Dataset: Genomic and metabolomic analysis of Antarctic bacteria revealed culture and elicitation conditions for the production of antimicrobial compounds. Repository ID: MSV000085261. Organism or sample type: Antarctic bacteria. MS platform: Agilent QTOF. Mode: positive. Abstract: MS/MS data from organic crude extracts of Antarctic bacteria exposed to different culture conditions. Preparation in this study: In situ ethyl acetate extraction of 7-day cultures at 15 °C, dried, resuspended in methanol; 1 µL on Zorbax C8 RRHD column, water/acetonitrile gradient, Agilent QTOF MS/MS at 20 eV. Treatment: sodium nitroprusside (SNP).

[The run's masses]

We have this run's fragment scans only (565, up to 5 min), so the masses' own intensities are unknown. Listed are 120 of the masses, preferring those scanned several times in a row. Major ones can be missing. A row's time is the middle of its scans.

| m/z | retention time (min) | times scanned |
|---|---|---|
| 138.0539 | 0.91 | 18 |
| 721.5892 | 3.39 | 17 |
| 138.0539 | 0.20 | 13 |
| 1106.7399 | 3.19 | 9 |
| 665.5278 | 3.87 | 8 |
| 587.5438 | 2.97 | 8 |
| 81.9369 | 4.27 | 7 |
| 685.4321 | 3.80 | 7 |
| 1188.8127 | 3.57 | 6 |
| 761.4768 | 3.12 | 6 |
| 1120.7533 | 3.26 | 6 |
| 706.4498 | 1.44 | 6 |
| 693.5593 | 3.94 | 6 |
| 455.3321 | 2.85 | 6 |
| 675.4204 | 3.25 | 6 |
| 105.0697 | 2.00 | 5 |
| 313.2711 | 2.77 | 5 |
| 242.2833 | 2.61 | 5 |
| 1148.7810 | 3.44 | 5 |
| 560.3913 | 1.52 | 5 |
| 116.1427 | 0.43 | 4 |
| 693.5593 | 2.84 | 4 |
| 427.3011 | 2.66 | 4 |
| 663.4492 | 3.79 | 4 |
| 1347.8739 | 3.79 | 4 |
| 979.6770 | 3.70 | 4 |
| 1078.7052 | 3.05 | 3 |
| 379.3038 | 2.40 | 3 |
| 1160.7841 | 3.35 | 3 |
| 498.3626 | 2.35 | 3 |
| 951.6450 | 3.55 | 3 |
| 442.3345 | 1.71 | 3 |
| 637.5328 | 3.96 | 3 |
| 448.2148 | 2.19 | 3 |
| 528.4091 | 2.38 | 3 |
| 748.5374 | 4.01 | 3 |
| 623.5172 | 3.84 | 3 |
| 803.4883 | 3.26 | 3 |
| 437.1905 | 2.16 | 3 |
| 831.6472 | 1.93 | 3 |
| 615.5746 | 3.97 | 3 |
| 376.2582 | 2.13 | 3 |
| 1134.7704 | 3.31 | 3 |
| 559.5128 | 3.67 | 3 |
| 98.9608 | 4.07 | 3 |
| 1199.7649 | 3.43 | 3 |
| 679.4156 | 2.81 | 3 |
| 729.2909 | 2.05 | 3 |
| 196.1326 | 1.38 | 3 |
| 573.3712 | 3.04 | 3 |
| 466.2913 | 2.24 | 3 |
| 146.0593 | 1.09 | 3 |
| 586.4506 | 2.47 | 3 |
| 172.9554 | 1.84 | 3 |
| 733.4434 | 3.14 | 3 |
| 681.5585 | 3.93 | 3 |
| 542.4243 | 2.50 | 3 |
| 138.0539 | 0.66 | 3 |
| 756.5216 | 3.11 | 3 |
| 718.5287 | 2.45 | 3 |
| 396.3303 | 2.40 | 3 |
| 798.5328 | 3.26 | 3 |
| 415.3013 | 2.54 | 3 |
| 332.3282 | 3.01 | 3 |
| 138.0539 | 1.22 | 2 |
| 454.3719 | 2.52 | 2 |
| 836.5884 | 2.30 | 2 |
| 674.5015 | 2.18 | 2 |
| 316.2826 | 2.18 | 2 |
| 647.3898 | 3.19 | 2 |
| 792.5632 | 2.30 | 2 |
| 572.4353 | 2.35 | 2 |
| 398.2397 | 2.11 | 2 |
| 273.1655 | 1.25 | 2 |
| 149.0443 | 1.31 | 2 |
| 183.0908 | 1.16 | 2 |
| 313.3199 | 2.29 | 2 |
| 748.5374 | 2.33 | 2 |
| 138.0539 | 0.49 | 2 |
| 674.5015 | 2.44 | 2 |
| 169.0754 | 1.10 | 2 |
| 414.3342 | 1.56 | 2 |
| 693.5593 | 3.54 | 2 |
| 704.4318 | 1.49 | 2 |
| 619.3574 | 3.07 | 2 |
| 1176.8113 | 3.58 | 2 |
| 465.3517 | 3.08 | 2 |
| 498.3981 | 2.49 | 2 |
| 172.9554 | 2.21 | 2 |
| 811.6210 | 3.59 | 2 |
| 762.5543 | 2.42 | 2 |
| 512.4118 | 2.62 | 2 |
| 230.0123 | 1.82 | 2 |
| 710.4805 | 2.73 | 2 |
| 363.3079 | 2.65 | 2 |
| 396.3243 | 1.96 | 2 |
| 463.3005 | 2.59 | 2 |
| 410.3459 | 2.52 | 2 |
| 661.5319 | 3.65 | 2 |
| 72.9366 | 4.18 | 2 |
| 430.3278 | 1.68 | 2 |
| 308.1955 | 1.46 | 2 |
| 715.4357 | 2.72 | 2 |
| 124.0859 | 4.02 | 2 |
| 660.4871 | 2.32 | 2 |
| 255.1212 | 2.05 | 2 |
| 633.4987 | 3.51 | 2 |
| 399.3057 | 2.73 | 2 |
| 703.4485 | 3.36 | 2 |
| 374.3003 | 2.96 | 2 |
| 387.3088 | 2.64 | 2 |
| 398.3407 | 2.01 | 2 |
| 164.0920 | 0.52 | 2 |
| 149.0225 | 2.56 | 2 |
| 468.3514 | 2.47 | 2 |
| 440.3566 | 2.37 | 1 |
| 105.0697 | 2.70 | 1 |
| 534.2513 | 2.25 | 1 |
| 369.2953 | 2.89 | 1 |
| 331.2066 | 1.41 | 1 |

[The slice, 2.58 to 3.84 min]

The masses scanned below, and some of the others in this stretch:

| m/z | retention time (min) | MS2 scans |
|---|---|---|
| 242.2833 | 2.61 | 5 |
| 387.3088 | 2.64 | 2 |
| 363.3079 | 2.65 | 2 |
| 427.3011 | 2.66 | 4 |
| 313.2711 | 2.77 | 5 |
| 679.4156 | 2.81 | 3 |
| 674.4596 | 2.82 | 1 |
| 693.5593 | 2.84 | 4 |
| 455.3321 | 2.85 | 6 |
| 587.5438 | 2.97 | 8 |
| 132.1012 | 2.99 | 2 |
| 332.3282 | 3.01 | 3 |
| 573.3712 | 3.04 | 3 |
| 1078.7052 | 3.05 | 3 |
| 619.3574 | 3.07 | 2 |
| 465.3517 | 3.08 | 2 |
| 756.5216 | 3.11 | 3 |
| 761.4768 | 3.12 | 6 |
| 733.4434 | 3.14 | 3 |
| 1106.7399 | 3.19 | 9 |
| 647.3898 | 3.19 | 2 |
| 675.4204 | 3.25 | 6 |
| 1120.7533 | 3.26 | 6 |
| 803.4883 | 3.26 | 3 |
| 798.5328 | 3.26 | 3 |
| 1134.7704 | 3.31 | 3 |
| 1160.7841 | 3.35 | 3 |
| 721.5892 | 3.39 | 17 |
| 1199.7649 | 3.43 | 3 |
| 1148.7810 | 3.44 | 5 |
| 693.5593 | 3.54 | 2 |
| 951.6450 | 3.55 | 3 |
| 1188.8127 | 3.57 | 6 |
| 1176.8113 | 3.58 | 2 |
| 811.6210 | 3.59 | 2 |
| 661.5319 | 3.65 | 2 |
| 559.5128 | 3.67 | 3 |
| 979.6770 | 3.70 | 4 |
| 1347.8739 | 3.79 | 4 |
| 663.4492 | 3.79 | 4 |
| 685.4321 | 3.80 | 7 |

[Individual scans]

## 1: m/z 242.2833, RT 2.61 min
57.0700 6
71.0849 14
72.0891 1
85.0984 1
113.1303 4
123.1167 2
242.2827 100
The ion is C16H36N+. (p = 1.00) Class: Organonitrogen compounds.

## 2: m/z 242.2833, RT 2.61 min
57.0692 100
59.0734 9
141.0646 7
The ion is C16H36N+. (p = 1.00) Class: Organonitrogen compounds.

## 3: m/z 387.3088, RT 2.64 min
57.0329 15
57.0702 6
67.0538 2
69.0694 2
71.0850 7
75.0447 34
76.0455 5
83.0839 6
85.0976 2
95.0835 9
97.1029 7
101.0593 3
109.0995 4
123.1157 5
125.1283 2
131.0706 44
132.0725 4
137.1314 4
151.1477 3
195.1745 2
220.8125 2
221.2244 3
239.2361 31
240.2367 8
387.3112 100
The ion is C22H43O5+. (p = 0.96).
Structure candidates for C22H44O6 [M+H-H2O]+, most likely first: [3-(2,3-dihydroxypropoxy)-2-hydroxypropyl] hexadecanoate, CCCCCCCCCCCCCCCC(=O)OCC(O)COCC(O)CO 0.05 | other 0.95

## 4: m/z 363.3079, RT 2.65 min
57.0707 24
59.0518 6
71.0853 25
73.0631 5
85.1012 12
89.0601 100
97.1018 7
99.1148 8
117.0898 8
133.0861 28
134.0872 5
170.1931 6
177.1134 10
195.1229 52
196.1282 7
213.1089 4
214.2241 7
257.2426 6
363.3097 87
Level 3: C20H42O5 | [M+H]+ | 3,6,9,12-Tetraoxatetracosan-1-ol or isomer | O(CCCCCCCCCCCC)CCOCCOCCOCCO The spectrum does not place double bonds or branches.

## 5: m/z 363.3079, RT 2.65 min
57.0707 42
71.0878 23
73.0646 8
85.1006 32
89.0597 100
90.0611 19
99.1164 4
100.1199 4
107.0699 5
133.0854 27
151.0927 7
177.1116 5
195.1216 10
Level 3: C20H42O5 | [M+H]+ | 3,6,9,12-Tetraoxatetracosan-1-ol or isomer | CCCCCCCCCCCCOCCOCCOCCOCCO Chain, branch and double-bond positions are not determined.

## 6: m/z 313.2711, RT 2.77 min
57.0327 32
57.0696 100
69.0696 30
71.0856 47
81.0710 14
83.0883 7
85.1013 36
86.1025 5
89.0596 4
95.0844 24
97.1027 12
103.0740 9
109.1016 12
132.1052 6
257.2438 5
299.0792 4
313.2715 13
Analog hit: MG 14:0 | [M+H-H2O]+ | delta +28.0313 | +C2H4. Ion formula C19H37O3+. Likely change: C2H4 more (chain two carbons longer, or two methyls). Treat the relationship as a lead only.

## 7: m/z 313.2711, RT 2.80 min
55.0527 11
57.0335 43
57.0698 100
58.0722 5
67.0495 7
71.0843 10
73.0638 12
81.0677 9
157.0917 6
The ion is C19H37O3+. (p = 0.99)

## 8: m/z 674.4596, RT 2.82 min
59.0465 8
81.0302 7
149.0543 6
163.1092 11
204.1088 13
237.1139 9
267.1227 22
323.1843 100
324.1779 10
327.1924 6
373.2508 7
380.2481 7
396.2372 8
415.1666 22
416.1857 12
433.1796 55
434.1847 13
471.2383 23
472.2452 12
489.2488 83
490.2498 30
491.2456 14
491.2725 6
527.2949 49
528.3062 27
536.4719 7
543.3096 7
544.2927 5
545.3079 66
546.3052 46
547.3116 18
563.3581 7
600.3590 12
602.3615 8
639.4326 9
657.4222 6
Fragment formulas: 489.2488 C27H37O8+, 323.1843 C18H27O5+. The ion is C39H64NO8+. (p = 0.94)

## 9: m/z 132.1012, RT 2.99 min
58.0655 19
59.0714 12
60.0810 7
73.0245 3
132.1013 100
Assigned product ions: 60.0810 C3H10N+, 58.0655 C3H8N+. The ion is C6H14NO2+. (p = 1.00). Class: Organonitrogen compounds.
Structure candidates for C6H13NO2 [M+H]+, most likely first: Beta-alanine betaine, C[N+](C)(C)CCC(=O)[O-] 0.45 | other 0.55

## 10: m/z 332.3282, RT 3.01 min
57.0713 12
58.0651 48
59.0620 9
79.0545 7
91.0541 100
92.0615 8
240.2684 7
Fragments: 91.0541 C7H7+, 58.0651 C3H8N+, 57.0713 C4H9+. [M]+ of C23H42N: Benzyl-dimethyl-tetradecylammonium, CCCCCCCCCCCCCC[N+](C)(C)Cc1ccccc1, or an isomer much like it. (p = 0.92) Class: Benzene and substituted derivatives.

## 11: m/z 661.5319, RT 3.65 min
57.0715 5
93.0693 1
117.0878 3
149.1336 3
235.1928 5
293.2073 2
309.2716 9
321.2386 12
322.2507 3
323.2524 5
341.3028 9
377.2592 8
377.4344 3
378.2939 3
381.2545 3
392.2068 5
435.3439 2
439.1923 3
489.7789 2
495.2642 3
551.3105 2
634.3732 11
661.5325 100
Tentative composition C39H74NaO6+. This scan alone may not settle the call.

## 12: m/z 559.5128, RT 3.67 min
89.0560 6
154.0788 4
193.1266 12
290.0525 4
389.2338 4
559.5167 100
Tentative composition C34H68N2NaO2+. This ion alone may not settle the call.

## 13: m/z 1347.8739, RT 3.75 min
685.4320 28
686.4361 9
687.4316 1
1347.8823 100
The ion is C84H126NaO8P2+. This ion alone may not settle the call.

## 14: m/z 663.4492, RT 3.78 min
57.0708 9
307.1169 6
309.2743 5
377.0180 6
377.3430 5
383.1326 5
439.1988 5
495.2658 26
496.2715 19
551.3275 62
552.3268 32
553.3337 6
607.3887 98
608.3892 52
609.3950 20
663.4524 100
Neutral losses: C4H8 to 607.3887. Assigned product ions: 607.3887 C38H56O4P+, 551.3275 C34H48O4P+, 495.2658 C30H40O4P+, 439.1988 C26H32O4P+, 57.0708 C4H9+. Likely Tris(2,4-di-tert-butylphenyl)phosphate, CC(C)(C)c1ccc(OP(=O)(Oc2ccc(C(C)(C)C)cc2C(C)(C)C)Oc2ccc(C(C)(C)C)cc2C(C)(C)C)c(C(C)(C)C)c1 (C42H63O4P, [M+H]+). (p = 0.87). Class: Organic phosphoric acids and derivatives.
Structure candidates for C42H63O4P [M+H]+, most likely first: Tris(2,4-di-tert-butylphenyl)phosphate, CC(C)(C)c1ccc(OP(=O)(Oc2ccc(C(C)(C)C)cc2C(C)(C)C)Oc2ccc(C(C)(C)C)cc2C(C)(C)C)c(C(C)(C)C)c1 0.87 | other 0.13

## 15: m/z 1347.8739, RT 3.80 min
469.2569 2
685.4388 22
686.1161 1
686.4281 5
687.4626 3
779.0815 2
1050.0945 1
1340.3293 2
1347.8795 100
Elutes with scan 14, and together they fit one molecule, C42H63O4P, as [M+H]+ there and [2M+Na]+ here. That would make the ion C84H126NaO8P2+.

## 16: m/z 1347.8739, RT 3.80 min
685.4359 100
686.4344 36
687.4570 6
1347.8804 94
Appears at about the same time as scan 14, and together they fit one molecule, C42H63O4P, as [M+H]+ there and [2M+Na]+ here. So this ion is probably C84H126NaO8P2+.

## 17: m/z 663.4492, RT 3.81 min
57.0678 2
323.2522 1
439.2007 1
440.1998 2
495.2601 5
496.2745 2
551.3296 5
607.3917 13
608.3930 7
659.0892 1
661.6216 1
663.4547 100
Losses: C4H8 (butene) to 607.3917. Level 3: C42H63O4P | [M+H]+ | Tris(2,4-di-tert-butylphenyl)phosphate or isomer | c1(OP(=O)(Oc2ccc(C(C)(C)C)cc2C(C)(C)C)Oc2ccc(C(C)(C)C)cc2C(C)(C)C)ccc(C(C)(C)C)cc1C(C)(C)C

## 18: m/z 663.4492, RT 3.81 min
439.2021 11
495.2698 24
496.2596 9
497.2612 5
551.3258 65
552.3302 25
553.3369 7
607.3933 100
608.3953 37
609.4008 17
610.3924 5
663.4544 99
Level 3: C42H63O4P | [M+H]+ | Tris(2,4-di-tert-butylphenyl)phosphate or isomer | c1c(C(C)(C)C)ccc(OP(=O)(Oc2ccc(C(C)(C)C)cc2C(C)(C)C)Oc2ccc(C(C)(C)C)cc2C(C)(C)C)c1C(C)(C)C

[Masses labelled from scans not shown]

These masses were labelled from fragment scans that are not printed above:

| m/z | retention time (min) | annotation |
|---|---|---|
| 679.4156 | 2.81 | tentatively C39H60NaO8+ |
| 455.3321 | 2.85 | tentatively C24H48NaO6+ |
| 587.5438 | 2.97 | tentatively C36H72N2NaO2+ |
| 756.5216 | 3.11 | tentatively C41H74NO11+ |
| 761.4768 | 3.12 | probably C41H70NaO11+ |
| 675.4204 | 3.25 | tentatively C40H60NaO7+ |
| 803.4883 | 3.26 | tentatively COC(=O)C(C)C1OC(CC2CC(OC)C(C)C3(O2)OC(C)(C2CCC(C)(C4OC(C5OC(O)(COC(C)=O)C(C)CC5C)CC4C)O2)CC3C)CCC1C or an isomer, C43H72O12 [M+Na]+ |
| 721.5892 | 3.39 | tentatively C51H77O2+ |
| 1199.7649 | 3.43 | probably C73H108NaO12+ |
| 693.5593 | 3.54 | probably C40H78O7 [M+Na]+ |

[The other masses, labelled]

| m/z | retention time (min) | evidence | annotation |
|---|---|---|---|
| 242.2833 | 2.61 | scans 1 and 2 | C16H36N+ |
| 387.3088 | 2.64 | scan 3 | C22H43O5+ |
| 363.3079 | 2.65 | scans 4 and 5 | tentatively 3,6,9,12-Tetraoxatetracosan-1-ol or an isomer, C20H42O5 [M+H]+, usually a lab contaminant |
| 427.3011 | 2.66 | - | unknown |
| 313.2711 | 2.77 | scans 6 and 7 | C19H37O3+ |
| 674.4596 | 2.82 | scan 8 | C39H64NO8+ |
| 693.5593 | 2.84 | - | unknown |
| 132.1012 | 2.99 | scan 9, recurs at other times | C6H14NO2+ (perhaps background, or a peak's tail) |
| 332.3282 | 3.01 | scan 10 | Benzyl-dimethyl-tetradecylammonium or an isomer, C23H42N [M]+, usually a lab contaminant |
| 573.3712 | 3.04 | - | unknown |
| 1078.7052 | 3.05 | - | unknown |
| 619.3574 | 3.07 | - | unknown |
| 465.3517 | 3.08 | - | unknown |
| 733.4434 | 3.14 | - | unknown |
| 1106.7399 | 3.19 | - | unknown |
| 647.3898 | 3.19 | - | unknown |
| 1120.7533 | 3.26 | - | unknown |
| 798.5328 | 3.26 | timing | probably [M+NH4]+ of the molecule that gives 803.4883 (C43H72O12) |
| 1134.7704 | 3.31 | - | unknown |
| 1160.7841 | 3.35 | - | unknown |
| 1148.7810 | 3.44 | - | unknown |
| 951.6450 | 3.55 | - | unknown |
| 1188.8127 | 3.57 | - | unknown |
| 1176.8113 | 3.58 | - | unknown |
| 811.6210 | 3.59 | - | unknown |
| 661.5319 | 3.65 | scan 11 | tentatively C39H74NaO6+ |
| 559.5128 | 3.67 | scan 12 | tentatively C34H68N2NaO2+ |
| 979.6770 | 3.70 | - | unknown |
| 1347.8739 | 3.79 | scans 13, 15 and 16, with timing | probably [2M+Na]+ of the molecule that gives 663.4492 (likely Tris(2,4-di-tert-butylphenyl)phosphate), usually a lab contaminant |
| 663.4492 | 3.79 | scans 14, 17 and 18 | likely Tris(2,4-di-tert-butylphenyl)phosphate, C42H63O4P [M+H]+, usually a lab contaminant |
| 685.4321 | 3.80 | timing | probably [M+Na]+ of the molecule that gives 663.4492 (likely Tris(2,4-di-tert-butylphenyl)phosphate), usually a lab contaminant |

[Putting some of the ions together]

- At 3.26 min, 2 masses probably come from one molecule, tentatively COC(=O)C(C)C1OC(CC2CC(OC)C(C)C3(O2)OC(C)(C2CCC(C)(C4OC(C5OC(O)(COC(C)=O)C(C)CC5C)CC4C)O2)CC3C)CCC1C or an isomer (C43H72O12): 803.4883 [M+Na]+ and 798.5328 [M+NH4]+.
- At 3.79 min, 3 masses probably come from one molecule, likely Tris(2,4-di-tert-butylphenyl)phosphate (C42H63O4P), usually a lab contaminant: 663.4492 [M+H]+, 685.4321 [M+Na]+ and 1347.8739 [2M+Na]+.